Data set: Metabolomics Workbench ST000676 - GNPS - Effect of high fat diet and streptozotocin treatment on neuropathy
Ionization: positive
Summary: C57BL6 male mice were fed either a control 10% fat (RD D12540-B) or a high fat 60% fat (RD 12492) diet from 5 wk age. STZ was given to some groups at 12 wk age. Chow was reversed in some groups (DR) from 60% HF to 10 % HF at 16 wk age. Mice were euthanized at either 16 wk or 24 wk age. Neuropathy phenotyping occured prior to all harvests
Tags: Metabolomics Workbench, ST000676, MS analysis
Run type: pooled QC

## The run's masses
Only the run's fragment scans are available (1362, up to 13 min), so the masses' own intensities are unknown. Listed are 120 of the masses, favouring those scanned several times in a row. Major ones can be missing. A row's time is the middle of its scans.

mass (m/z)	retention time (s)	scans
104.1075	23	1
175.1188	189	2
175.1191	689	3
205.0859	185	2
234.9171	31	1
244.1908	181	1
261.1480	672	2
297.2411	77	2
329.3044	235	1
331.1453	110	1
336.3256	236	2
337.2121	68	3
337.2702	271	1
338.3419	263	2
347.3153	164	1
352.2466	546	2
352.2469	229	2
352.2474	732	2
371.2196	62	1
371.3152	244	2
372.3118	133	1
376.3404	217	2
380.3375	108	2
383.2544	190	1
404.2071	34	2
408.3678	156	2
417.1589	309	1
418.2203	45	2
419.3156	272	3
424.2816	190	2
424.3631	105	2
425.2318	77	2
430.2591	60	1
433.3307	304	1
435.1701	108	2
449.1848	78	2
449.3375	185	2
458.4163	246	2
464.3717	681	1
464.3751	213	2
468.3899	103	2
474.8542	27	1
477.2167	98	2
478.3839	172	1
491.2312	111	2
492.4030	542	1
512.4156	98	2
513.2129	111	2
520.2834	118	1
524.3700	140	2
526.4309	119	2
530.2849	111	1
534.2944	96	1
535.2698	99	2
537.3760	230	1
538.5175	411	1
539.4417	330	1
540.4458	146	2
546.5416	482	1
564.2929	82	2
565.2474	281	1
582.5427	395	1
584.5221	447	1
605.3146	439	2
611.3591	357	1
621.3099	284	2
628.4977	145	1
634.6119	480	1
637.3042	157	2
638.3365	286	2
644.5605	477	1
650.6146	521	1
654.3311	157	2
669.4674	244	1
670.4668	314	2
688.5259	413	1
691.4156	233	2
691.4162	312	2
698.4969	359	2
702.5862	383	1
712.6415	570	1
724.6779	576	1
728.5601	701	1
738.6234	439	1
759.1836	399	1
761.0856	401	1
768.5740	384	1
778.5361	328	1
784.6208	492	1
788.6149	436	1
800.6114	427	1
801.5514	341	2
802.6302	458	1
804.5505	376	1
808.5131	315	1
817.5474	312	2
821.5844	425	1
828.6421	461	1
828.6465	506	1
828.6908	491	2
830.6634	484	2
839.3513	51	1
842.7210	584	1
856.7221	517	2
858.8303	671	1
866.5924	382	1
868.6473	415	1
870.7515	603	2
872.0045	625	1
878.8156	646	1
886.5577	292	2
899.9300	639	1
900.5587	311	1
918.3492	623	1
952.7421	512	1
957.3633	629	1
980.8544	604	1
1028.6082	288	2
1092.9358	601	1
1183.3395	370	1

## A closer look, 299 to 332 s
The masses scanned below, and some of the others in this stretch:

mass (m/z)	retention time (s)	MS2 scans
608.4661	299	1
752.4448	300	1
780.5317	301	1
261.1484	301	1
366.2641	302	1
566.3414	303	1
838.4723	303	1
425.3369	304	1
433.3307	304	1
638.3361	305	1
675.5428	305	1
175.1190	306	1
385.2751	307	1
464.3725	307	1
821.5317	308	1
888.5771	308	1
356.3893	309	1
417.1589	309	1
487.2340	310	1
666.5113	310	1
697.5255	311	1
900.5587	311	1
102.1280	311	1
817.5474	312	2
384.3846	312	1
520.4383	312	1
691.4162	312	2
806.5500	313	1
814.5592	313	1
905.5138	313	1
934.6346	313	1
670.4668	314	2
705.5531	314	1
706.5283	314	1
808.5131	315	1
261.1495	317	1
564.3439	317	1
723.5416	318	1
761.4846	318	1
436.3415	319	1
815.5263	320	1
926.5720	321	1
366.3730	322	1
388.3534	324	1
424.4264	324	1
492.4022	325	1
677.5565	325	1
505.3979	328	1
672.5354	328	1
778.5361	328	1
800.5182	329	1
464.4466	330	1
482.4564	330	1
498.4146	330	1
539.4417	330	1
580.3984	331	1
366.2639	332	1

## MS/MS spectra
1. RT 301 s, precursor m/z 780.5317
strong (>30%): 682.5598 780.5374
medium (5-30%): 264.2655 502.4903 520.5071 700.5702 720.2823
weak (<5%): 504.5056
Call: Tentative: SHexCer 34:1;O2 (C40H77NO11S, [M+H]+). Only the total of carbons and double bonds is known.
Fragment ions:
520.5071 C34H66NO2+
682.5598 C40H76NO7+ (loss of H2O4S)
780.5374 precursor

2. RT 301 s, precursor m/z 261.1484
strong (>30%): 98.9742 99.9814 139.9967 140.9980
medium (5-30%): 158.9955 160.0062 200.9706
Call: Best ion formula, uncertain: C16H21O3+. Possibly formed in the source.

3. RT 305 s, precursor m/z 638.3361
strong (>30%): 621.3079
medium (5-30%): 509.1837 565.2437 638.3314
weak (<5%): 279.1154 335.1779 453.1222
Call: Best ion formula, uncertain: C33H54NO7P2+.
Possible structures for C33H50O7P2 [M+NH4]+ (probability):
CC(C)(C)c1ccc(OP2OCC3(CO2)COP(=O)(Oc2ccc(C(C)(C)C)cc2C(C)(C)C)OC3)c(C(C)(C)C)c1: 39%
not listed: 61%
Fragment ions:
453.1222 C21H27O7P2+ (loss of C12H27N)
509.1837 C25H35O7P2+ (loss of C8H19N)
621.3079 C33H51O7P2+ (loss of NH3)
638.3314 precursor

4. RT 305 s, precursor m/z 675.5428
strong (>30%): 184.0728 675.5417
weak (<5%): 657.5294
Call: C37H76N2O6P+; most likely C37H75N2O6P as [M+H]+. No structure assigned.
Fragment ions:
184.0728 C5H15NO4P+
657.5294 C37H74N2O5P+ (loss of H2O)
675.5417 precursor

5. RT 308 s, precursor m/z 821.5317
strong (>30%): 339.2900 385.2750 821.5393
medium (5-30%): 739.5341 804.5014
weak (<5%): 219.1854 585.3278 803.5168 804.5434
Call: Best ion formula, uncertain: C46H78O10P+.
Fragment ions:
339.2900 C21H39O3+
385.2750 C25H37O3+
821.5393 precursor

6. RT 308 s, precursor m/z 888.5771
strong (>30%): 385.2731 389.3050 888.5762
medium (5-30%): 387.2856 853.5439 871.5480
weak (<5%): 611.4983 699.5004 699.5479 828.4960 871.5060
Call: Best ion formula, uncertain: C50H83NO10P+.
Fragment ions:
389.3050 C25H41O3+
699.5479 C44H76O4P+ (loss of C6H7NO6)
853.5439 C50H78O9P+ (loss of H2O + NH3)
871.5480 C50H80O10P+ (loss of NH3)
888.5762 precursor

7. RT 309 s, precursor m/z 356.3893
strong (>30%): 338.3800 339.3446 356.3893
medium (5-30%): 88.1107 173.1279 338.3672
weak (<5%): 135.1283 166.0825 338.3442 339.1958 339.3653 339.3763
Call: Best ion formula, uncertain: C23H50NO+.

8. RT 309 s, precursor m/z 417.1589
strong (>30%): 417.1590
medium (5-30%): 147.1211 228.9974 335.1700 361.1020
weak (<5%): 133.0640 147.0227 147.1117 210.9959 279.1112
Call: Ion formula C19H31O6P2+; adduct and structure open. A better scan would help confirm this.

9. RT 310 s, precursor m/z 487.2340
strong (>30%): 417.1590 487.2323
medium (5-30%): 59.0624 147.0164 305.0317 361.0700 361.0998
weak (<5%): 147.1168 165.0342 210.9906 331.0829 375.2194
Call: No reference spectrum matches. Ranked ion formulas (unconfirmed): C24H39O8S+, score 0.09.

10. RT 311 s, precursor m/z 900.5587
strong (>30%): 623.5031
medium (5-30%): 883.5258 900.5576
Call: C47H83NO13P+; most likely C47H79O13P as [M+NH4]+. No structure assigned. Class: Glycerophospholipids.

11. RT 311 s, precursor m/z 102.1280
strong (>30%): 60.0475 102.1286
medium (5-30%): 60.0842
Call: Best ion formula, uncertain: C6H16N+.

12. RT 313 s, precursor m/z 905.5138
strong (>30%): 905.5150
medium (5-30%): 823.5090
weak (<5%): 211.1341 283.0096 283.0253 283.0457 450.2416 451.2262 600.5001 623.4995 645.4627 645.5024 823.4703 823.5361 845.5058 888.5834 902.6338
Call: Comes out with scan 10, and together they fit one molecule, C47H79O13P, as [M+NH4]+ there and [M+Na]+ here. Probably PI 38:6, C47H79O13P, as [M+Na]+.
Fragment ions:
211.1341 C12H19O3+
283.0096 C11H7O9+
283.0457 C12H11O8+
823.4703 C42H73NaO12P+ (loss of C5H6O)
823.5361 C47H76NaO10+ (loss of H3O3P)
905.5150 precursor

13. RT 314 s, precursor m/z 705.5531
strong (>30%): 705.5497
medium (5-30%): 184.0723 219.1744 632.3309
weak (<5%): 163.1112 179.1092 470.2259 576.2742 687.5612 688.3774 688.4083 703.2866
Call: A weak lead: SM 33:1;O3, C38H77N2O7P, [M+H]+.
Fragment ions:
163.1112 C11H15O+
184.0723 C5H15NO4P+
219.1744 C15H23O+
705.5497 precursor

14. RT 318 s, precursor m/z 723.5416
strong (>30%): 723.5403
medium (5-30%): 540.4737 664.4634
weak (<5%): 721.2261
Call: Ion formula C39H77N2NaO6P+; adduct and structure open. A better scan would help confirm this.

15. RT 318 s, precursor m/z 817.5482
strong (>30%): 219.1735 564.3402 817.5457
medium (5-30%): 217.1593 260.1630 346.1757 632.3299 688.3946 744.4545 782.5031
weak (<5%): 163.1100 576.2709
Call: C48H73N4O7+; most likely C48H69N3O7 as [M+NH4]+. No structure assigned. Class: Benzene and substituted derivatives.
Possible structures for C48H69N3O7 [M+NH4]+ (probability):
CC(C)(C)c1cc(Cn2c(=O)n(Cc3cc(C(C)(C)C)c(O)c(C(C)(C)C)c3)c(=O)n(C(O)c3cc(C(C)(C)C)c(O)c(C(C)(C)C)c3)c2=O)cc(C(C)(C)C)c1O (in silico): 12%
CC(C)(C)c1cc(Cn2c(=O)n(Cc3cc(C(C)(C)C)c(O)c(C(C)(C)C)c3)c(=O)n(Cc3cc(C(C)(C)C)c(O)c(C(C)(C)CO)c3)c2=O)cc(C(C)(C)C)c1O (in silico): 4%
not listed: 84%
Fragment ions:
217.1593 C15H21O+
219.1735 C15H23O+
346.1757 C18H24N3O4+
564.3402 C33H46N3O5+
632.3299 C36H46N3O7+ (loss of C12H27N)
688.3946 C40H54N3O7+ (loss of C8H19N)
744.4545 C44H62N3O7+ (loss of C4H11N)
817.5457 precursor

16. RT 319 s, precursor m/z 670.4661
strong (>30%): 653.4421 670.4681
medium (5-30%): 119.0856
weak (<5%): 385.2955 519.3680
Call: C40H64NO7+; most likely C40H60O7 as [M+NH4]+. No structure assigned.
Fragment ions:
119.0856 C9H11+
653.4421 C40H61O7+ (loss of NH3)
670.4681 precursor

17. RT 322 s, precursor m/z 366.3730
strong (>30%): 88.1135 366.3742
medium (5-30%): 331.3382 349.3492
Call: Ion formula C24H48NO+; adduct and structure open. A better scan would help confirm this.

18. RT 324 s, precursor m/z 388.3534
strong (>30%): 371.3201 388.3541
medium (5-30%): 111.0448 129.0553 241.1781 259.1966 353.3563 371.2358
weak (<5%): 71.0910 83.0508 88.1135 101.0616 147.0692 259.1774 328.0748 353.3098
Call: Best ion formula, uncertain: C24H47NNaO+. Another ion of the same compound would help confirm this.

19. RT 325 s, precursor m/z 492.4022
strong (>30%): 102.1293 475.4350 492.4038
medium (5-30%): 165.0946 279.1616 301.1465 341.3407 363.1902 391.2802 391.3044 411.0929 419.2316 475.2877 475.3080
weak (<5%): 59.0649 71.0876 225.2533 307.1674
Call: Best ion formula, uncertain: C30H54NO4+. A better scan would help confirm this.

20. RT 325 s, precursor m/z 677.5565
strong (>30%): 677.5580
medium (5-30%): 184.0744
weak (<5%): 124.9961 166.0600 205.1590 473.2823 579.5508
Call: [M+H]+ of SM 32:0;O2, C37H77N2O6P (rule-based lipid annotation). Sum composition; the individual chains are not resolved.
Fragment ions:
184.0744 C5H15NO4P+
677.5580 precursor

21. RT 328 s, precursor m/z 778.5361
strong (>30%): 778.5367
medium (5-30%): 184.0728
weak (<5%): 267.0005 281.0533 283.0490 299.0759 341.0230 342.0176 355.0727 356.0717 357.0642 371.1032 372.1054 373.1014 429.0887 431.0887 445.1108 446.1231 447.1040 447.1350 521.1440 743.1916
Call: Level 3: PC 36:6 | C44H76NO8P | [M+H]+. Sum composition; the individual chains are not resolved.
Fragment ions:
184.0728 C5H15NO4P+
355.0727 C19H16O5P+
371.1032 C20H20O5P+
778.5367 precursor

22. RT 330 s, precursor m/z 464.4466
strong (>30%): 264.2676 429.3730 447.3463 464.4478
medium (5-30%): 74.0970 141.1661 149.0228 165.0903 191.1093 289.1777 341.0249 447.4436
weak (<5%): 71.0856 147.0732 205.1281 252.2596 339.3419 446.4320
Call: Best ion formula, uncertain: C30H58NO2+. Another ion of the same compound would help confirm this.

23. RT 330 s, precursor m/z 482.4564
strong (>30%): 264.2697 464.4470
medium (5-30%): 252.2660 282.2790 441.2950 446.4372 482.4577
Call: Lipid: Cer 18:1;O2/12:0 (C30H59NO3, [M+H]+). Double-bond positions are not determined.
Fragment ions:
264.2697 C18H34N+
282.2790 C18H36NO+
446.4372 C30H56NO+ (loss of 2 H2O)
464.4470 C30H58NO2+ (loss of H2O)
482.4577 precursor

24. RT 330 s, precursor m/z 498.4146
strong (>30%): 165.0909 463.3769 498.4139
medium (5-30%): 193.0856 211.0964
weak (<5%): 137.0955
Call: C29H56NO5+; most likely C29H52O5 as [M+NH4]+. No structure assigned.
Fragment ions:
165.0909 C10H13O2+
193.0856 C11H13O3+
211.0964 C11H15O4+
463.3769 C29H51O4+ (loss of H2O + NH3)
498.4139 precursor

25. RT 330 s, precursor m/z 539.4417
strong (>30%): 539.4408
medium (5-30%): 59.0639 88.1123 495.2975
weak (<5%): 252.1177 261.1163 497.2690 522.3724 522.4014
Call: Ion formula C31H59N2O5+; adduct and structure open. Another ion of the same compound would help confirm this.

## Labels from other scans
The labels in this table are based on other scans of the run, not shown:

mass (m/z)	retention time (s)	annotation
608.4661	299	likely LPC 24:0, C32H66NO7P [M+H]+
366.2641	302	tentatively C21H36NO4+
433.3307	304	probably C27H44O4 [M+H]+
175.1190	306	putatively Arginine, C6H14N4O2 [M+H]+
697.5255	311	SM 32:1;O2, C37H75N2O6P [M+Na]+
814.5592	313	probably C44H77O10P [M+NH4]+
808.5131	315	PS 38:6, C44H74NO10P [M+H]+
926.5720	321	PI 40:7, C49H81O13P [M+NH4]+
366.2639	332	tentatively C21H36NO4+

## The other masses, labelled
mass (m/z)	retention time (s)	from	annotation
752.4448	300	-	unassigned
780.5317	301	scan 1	tentatively SHexCer 34:1;O2 or an isomer, C40H77NO11S [M+H]+
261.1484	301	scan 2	tentatively C16H21O3+
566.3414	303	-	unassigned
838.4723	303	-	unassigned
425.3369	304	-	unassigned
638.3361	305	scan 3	tentatively C33H54NO7P2+
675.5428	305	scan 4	probably C37H75N2O6P [M+H]+
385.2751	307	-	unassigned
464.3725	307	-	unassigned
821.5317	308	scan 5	tentatively C46H78O10P+
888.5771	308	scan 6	tentatively C50H83NO10P+
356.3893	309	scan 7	tentatively C23H50NO+
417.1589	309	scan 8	probably C19H31O6P2+
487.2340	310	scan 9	unassigned
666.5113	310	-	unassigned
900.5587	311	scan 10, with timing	probably [M+NH4]+ of the molecule that gives 905.5138 (likely PI 38:6)
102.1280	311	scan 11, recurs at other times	tentatively C6H16N+ (perhaps background, or a peak's tail)
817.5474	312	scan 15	probably C48H69N3O7 [M+NH4]+
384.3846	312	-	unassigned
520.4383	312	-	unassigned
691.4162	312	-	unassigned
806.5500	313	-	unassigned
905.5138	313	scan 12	likely PI 38:6, C47H79O13P [M+Na]+
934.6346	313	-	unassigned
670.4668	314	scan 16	probably C40H60O7 [M+NH4]+
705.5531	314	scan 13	tentatively SM 33:1;O3, C38H77N2O7P [M+H]+
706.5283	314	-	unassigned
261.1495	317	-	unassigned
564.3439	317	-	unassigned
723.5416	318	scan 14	probably C39H77N2NaO6P+
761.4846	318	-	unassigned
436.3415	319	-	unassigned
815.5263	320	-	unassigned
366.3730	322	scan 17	probably C24H48NO+
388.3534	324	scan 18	tentatively C24H47NNaO+
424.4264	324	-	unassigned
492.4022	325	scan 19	tentatively C30H54NO4+
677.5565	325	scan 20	SM 32:0;O2, C37H77N2O6P [M+H]+
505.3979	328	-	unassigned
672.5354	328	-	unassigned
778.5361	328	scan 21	PC 36:6, C44H76NO8P [M+H]+
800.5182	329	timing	probably [M+Na]+ of the molecule that gives 778.5361 (PC 36:6)
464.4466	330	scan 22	tentatively C30H58NO2+
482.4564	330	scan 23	Cer 18:1;O2/12:0, C30H59NO3 [M+H]+
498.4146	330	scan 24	probably C29H52O5 [M+NH4]+
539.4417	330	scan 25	probably C31H59N2O5+
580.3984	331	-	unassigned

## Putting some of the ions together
- At 313 s, 2 masses probably come from one molecule, likely PI 38:6 (C47H79O13P): 905.5138 [M+Na]+ and 900.5587 [M+NH4]+.
- At 328 s, 2 masses probably come from one molecule, PC 36:6 (C44H76NO8P): 778.5361 [M+H]+ and 800.5182 [M+Na]+.